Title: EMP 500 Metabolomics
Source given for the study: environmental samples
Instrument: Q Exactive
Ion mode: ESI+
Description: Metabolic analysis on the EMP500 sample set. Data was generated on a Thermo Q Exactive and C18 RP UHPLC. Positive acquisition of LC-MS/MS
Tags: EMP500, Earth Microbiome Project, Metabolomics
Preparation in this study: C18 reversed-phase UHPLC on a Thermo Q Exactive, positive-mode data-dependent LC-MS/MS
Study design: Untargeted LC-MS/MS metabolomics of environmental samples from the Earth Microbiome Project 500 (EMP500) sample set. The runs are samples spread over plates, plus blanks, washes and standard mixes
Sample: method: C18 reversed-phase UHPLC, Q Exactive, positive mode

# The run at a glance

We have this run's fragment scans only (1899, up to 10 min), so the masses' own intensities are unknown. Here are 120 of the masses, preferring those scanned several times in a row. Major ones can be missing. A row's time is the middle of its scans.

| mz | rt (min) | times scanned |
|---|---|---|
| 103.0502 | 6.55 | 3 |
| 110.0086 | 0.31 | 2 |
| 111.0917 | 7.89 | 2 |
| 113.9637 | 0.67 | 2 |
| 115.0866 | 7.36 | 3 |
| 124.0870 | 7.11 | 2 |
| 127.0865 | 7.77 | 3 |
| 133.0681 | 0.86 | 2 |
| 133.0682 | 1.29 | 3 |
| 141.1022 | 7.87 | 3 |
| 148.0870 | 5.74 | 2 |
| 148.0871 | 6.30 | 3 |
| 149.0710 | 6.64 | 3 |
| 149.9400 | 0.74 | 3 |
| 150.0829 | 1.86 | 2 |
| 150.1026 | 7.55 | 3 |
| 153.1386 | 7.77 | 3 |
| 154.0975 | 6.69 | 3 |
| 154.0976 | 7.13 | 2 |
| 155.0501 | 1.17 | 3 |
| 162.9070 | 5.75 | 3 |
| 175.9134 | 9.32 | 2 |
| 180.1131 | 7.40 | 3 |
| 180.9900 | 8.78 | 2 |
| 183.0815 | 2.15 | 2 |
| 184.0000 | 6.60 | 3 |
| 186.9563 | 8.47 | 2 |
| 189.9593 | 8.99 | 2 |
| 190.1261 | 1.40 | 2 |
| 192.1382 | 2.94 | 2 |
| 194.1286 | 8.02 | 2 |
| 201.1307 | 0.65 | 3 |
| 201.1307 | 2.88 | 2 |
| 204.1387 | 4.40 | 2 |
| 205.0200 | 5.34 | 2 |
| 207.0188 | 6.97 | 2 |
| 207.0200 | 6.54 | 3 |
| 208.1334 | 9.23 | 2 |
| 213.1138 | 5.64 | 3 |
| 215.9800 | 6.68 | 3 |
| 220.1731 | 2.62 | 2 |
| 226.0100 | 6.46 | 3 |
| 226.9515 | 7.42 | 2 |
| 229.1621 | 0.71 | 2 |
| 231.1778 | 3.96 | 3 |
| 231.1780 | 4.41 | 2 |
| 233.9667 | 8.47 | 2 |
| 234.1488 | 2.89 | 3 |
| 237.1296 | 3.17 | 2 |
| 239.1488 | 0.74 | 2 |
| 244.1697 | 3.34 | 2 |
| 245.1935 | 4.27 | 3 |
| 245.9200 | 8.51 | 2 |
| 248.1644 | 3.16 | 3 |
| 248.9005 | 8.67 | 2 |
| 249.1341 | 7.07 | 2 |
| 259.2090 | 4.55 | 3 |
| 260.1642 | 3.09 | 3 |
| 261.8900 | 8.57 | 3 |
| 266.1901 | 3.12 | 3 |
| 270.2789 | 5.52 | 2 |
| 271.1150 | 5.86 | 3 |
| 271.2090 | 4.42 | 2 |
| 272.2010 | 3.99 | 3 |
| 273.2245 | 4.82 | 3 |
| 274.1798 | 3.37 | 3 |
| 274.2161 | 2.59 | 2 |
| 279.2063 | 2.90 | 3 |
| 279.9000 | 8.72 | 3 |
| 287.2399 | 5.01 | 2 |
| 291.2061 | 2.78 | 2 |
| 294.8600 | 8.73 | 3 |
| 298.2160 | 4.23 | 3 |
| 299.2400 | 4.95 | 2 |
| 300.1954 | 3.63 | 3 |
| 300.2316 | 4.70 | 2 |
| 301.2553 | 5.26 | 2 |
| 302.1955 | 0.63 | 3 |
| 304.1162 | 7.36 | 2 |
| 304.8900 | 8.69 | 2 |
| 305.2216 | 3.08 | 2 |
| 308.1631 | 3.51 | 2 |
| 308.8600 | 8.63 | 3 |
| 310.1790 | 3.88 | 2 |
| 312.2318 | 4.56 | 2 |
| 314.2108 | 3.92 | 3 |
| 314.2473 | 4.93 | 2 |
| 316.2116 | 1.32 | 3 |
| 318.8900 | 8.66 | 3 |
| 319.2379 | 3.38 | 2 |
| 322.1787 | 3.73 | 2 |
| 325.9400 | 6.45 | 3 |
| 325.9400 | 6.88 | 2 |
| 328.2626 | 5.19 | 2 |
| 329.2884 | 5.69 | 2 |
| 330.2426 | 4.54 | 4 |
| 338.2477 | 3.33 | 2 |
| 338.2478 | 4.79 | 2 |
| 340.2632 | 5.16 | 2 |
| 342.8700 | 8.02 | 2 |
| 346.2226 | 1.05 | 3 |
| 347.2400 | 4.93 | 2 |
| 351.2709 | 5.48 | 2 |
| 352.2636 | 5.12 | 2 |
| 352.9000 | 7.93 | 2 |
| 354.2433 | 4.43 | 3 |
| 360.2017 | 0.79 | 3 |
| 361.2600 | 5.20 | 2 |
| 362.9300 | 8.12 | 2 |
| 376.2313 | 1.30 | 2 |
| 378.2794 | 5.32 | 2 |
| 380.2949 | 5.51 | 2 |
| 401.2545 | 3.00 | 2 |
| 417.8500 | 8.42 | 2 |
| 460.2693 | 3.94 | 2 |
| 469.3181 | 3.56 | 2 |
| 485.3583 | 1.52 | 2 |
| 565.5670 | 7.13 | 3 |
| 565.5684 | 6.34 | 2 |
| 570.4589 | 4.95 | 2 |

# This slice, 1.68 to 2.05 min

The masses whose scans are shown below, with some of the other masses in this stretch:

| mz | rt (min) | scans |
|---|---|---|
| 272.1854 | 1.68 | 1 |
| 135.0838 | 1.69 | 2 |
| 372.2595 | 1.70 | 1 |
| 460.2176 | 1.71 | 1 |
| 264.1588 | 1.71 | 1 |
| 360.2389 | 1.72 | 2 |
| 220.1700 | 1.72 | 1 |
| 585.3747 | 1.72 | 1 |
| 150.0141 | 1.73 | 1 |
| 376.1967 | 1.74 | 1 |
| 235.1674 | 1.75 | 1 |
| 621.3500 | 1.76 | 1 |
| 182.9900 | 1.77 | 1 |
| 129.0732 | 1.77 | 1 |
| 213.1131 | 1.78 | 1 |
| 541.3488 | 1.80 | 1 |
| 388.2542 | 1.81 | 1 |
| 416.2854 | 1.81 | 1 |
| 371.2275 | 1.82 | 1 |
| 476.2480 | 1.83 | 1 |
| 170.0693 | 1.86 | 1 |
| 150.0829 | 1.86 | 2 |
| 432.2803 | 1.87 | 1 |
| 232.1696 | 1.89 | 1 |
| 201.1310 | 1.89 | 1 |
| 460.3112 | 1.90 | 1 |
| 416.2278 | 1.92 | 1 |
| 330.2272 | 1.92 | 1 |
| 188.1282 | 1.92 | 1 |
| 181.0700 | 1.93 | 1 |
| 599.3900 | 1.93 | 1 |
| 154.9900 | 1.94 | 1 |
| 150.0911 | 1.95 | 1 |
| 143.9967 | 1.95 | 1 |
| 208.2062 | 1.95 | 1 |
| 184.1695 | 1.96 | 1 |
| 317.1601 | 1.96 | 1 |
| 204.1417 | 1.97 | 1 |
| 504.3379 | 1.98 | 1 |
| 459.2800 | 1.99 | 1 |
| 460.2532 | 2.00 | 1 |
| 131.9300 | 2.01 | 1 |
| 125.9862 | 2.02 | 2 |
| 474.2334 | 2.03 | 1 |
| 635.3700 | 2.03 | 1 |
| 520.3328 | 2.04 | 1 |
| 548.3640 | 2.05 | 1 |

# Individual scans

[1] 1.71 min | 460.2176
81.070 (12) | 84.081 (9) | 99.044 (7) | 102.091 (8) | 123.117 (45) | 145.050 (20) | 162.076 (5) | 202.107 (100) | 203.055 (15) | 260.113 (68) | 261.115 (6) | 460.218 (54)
Ion formula probably C21H34NO10+. Confidence 0.58.
Chance of each structure for C21H33NO10 [M+H]+:
CC1(C)CC(OC(=O)CCC(=O)O)CC(C)(C)N1CCOC(=O)CCC(=O)OCC(=O)O (in silico): 0.11
none of these: 0.89

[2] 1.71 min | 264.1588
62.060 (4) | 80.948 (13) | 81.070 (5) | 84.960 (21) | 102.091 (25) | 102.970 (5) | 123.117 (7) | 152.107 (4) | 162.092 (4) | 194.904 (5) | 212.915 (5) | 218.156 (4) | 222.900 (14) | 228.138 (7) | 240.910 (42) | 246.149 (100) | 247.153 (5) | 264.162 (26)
The ion is C15H22NO3+. Confidence 0.99.

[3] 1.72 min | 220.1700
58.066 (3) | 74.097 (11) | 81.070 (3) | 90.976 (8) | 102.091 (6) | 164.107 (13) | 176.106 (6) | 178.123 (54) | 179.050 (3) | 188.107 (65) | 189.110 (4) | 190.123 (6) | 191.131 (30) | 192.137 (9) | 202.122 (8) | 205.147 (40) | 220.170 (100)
Precursor loses C3H6 to 178.123, C4H8 to 164.107. Ion C14H22NO+, likely [M+H]+ of C14H21NO; structure open. Confidence 0.83.

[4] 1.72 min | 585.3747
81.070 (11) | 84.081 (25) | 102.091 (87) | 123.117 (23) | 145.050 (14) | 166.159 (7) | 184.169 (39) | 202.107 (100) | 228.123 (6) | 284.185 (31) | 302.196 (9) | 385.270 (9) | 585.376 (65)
Ion formula probably C30H53N2O9+. This scan alone may not settle the call. Confidence 0.73.

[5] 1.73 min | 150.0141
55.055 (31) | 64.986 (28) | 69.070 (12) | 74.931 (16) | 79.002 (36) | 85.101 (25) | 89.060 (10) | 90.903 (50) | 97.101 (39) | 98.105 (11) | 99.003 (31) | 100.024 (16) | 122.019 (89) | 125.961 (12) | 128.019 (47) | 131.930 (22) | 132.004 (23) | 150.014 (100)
Precursor loses H2O to 132.004, CO to 122.019. No formula scored well. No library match.

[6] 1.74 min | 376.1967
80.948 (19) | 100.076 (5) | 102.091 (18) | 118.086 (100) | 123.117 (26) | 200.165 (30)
Ion C17H30NO8+, likely [M+H]+ of C17H29NO8; structure open. Confidence 0.92.

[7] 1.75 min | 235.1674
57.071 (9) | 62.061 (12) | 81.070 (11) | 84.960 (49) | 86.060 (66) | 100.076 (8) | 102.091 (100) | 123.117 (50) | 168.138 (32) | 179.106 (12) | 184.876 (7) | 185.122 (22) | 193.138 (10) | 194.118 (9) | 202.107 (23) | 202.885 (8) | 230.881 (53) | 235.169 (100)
Ion formula probably C15H23O2+. This scan alone may not settle the call. Much of the strong signal is not assigned to this ion.

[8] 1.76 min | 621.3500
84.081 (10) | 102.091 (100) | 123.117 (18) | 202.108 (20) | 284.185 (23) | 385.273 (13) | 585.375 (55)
Precursor loses HCl to 585.375. Low-mass fragments fit 123.117 C9H15+, 84.081 C5H10N+. No formula scored well. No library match.

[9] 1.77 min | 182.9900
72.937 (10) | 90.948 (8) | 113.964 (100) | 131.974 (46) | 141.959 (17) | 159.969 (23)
Likely inorganic or metal-containing ion. Confidence 0.80.

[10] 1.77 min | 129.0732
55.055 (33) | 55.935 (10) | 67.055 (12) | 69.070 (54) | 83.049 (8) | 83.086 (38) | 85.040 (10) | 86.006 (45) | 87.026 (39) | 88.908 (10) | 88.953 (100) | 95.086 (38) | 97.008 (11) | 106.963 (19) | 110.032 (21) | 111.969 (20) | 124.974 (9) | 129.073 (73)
Precursor loses H2S to 95.086, C3H6 to 87.026. The ion is C7H13S+.

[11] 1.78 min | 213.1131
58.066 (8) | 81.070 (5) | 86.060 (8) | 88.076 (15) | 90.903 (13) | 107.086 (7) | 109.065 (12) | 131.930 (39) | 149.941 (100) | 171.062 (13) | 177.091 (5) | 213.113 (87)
Likely inorganic or metal-containing ion. Confidence 0.80.

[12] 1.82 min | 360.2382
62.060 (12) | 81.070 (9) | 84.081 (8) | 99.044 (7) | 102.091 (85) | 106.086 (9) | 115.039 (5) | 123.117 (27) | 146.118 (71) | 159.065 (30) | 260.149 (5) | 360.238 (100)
Ion C18H34NO6+, likely [M+H]+ of C18H33NO6; structure open. Confidence 0.99.
Chance of each structure for C18H33NO6 [M+H]+:
COC(=O)CCC(=O)OC1CC(C)(C)N(OCC(C)(C)O)C(C)(C)C1: 0.04
CC(C)(O)CON1C(C)(C)CC(OC(=O)CCCC(=O)O)CC1(C)C: 0.03
CC1(C)CC(O)CC(C)(C)N1CCOCCOC(=O)CCCC(=O)O (in silico): 0.03
none of these: 0.90

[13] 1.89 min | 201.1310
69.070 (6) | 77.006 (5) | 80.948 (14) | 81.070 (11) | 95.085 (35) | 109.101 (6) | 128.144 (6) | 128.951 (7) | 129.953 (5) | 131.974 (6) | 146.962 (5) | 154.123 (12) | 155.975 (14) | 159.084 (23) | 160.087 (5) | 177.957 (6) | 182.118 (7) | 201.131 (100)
Precursor loses C3H6 to 159.084. Ion formula probably C11H21OS+.

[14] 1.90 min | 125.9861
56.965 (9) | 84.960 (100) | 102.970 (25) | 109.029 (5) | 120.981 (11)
Reads as calcium adduct ion (CaC3H4NO2+). Confidence 0.65.

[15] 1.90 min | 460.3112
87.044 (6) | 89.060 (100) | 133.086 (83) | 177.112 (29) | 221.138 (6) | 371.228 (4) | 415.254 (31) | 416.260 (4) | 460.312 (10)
Precursor loses C2H7N to 415.254. Tentatively PEG-10EO, CCOCCOCCOCCOCCOCCOCCOCCOCCOCCO (C20H42O10, [M+NH4]+). Confidence 0.55. Likely class: Organooxygen compounds.
Chance of each structure for C20H42O10 [M+NH4]+:
PEG-10EO, CCOCCOCCOCCOCCOCCOCCOCCOCCOCCO: 0.55
none of these: 0.45

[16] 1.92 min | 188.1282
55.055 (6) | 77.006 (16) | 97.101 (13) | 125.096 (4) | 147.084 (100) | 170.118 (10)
The ion is C9H18NO3+. This scan alone may not settle the call. Much of the strong signal is not assigned to this ion.

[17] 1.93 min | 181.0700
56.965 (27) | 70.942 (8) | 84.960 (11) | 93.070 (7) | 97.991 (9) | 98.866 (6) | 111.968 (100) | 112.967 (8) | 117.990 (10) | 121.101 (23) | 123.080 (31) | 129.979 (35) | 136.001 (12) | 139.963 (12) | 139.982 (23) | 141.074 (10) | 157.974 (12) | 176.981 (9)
Low-mass fragments fit 121.101 C9H13+, 93.070 C7H9+. No formula scored well. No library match.

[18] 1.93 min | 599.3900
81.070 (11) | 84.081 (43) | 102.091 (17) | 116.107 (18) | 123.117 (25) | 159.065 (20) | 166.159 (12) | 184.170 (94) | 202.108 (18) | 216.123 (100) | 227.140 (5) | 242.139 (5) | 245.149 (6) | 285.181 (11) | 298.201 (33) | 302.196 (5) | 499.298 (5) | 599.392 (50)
Ion formula probably C31H55N2O9+. Confidence 0.67.

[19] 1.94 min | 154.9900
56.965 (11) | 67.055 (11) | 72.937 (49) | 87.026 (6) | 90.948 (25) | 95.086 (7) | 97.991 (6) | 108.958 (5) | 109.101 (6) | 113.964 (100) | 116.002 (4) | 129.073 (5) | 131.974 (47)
Likely inorganic or metal-containing ion. Confidence 0.80.

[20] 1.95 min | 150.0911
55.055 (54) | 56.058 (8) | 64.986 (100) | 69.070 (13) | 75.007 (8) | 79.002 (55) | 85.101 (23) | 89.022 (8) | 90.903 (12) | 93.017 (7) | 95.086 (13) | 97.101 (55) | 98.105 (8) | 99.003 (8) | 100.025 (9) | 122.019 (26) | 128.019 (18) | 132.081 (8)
Ion formula probably C9H12NO+.

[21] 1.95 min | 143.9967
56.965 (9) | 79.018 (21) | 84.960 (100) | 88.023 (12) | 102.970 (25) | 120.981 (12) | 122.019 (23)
Likely inorganic or metal-containing ion. This scan alone may not settle the call. Confidence 0.72.

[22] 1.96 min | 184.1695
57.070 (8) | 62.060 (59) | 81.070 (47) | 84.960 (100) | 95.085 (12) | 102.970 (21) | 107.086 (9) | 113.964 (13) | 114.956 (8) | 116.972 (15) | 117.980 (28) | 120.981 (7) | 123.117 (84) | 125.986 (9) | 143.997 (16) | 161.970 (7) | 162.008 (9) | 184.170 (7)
The ion is C11H22NO+. Confidence 0.99.

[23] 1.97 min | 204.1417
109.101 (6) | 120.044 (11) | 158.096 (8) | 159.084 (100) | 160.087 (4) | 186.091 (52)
Precursor loses C2H7N to 159.084. Ion formula probably C10H22NOS+. Confidence 0.65.

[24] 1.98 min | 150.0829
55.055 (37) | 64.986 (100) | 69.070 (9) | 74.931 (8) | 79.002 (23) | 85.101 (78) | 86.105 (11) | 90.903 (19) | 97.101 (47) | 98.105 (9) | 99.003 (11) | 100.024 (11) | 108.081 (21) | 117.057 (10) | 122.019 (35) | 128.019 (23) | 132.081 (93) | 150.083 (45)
No formula scored well. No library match.

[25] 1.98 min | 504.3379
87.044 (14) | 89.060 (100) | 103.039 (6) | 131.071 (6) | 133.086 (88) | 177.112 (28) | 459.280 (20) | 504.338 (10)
Precursor loses C2H7N to 459.280. Tentatively CCOCCOCCOCCOCCOCCOCCOCCOCCOCCOCCO (C22H46O11, [M+NH4]+). Confidence 0.64.
Chance of each structure for C22H46O11 [M+NH4]+:
CCOCCOCCOCCOCCOCCOCCOCCOCCOCCOCCO: 0.64
OCCOCCOCCOCCOCCCCOCCOCCOCCOCCOCCO: 0.03
none of these: 0.33

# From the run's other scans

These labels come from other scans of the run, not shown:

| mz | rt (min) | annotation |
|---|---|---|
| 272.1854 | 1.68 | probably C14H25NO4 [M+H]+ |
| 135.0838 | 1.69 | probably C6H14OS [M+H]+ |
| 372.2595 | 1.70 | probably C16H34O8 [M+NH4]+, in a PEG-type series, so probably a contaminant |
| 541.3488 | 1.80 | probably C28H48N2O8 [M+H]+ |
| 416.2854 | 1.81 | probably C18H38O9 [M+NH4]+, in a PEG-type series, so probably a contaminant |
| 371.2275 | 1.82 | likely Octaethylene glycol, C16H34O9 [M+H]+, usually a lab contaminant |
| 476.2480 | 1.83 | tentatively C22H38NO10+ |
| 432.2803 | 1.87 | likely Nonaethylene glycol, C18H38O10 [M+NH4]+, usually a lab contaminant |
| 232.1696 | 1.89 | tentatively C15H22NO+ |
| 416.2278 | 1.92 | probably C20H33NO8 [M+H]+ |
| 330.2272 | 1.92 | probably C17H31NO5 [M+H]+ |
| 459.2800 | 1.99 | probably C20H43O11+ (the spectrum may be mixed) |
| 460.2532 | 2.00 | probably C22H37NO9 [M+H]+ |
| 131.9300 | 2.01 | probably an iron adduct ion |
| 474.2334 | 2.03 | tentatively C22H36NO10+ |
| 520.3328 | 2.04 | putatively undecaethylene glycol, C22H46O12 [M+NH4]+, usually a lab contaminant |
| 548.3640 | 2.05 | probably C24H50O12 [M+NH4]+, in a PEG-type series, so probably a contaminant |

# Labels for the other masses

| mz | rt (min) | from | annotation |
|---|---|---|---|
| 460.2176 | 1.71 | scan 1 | tentatively C21H34NO10+ |
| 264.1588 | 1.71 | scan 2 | C15H22NO3+ |
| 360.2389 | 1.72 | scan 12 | probably C18H33NO6 [M+H]+ |
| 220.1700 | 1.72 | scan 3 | probably C14H21NO [M+H]+ |
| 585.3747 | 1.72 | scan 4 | tentatively C30H53N2O9+ |
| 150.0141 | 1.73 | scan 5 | not assigned |
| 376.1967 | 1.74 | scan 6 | probably C17H29NO8 [M+H]+ |
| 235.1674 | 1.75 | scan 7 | tentatively C15H23O2+ (the spectrum may be mixed) |
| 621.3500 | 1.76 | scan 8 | not assigned |
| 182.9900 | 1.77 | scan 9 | probably an inorganic or metal-containing ion |
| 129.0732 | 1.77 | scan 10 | probably C7H13S+ |
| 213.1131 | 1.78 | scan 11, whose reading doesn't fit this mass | not assigned |
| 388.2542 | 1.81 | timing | probably [M+NH4]+ of the molecule that gives 371.2275 (likely Octaethylene glycol), usually a lab contaminant |
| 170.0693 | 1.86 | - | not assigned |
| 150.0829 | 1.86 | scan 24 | not assigned |
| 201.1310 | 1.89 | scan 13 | tentatively C11H21OS+ |
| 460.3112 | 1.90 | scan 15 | tentatively PEG-10EO, C20H42O10 [M+NH4]+, usually a lab contaminant |
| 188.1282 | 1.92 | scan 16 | probably C9H18NO3+ (the spectrum may be mixed) |
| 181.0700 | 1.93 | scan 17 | not assigned |
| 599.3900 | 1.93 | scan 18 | tentatively C31H55N2O9+ |
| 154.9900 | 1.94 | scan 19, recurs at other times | probably an inorganic or metal-containing ion (perhaps background, or a peak's tail) |
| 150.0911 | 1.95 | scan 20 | tentatively C9H12NO+ |
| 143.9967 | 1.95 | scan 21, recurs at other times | probably an inorganic or metal-containing ion (perhaps background, or a peak's tail) |
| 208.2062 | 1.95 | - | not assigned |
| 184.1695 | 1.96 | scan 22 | C11H22NO+ |
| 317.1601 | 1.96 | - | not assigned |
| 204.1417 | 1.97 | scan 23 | tentatively C10H22NOS+ |
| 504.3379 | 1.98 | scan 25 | tentatively CCOCCOCCOCCOCCOCCOCCOCCOCCOCCOCCO, C22H46O11 [M+NH4]+, usually a lab contaminant |
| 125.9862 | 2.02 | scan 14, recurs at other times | probably a calcium adduct ion (perhaps background, or a peak's tail) |
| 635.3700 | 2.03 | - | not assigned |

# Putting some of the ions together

- At 1.82 min, 2 masses probably come from one molecule, likely Octaethylene glycol (C16H34O9), usually a lab contaminant: 371.2275 [M+H]+ and 388.2542 [M+NH4]+.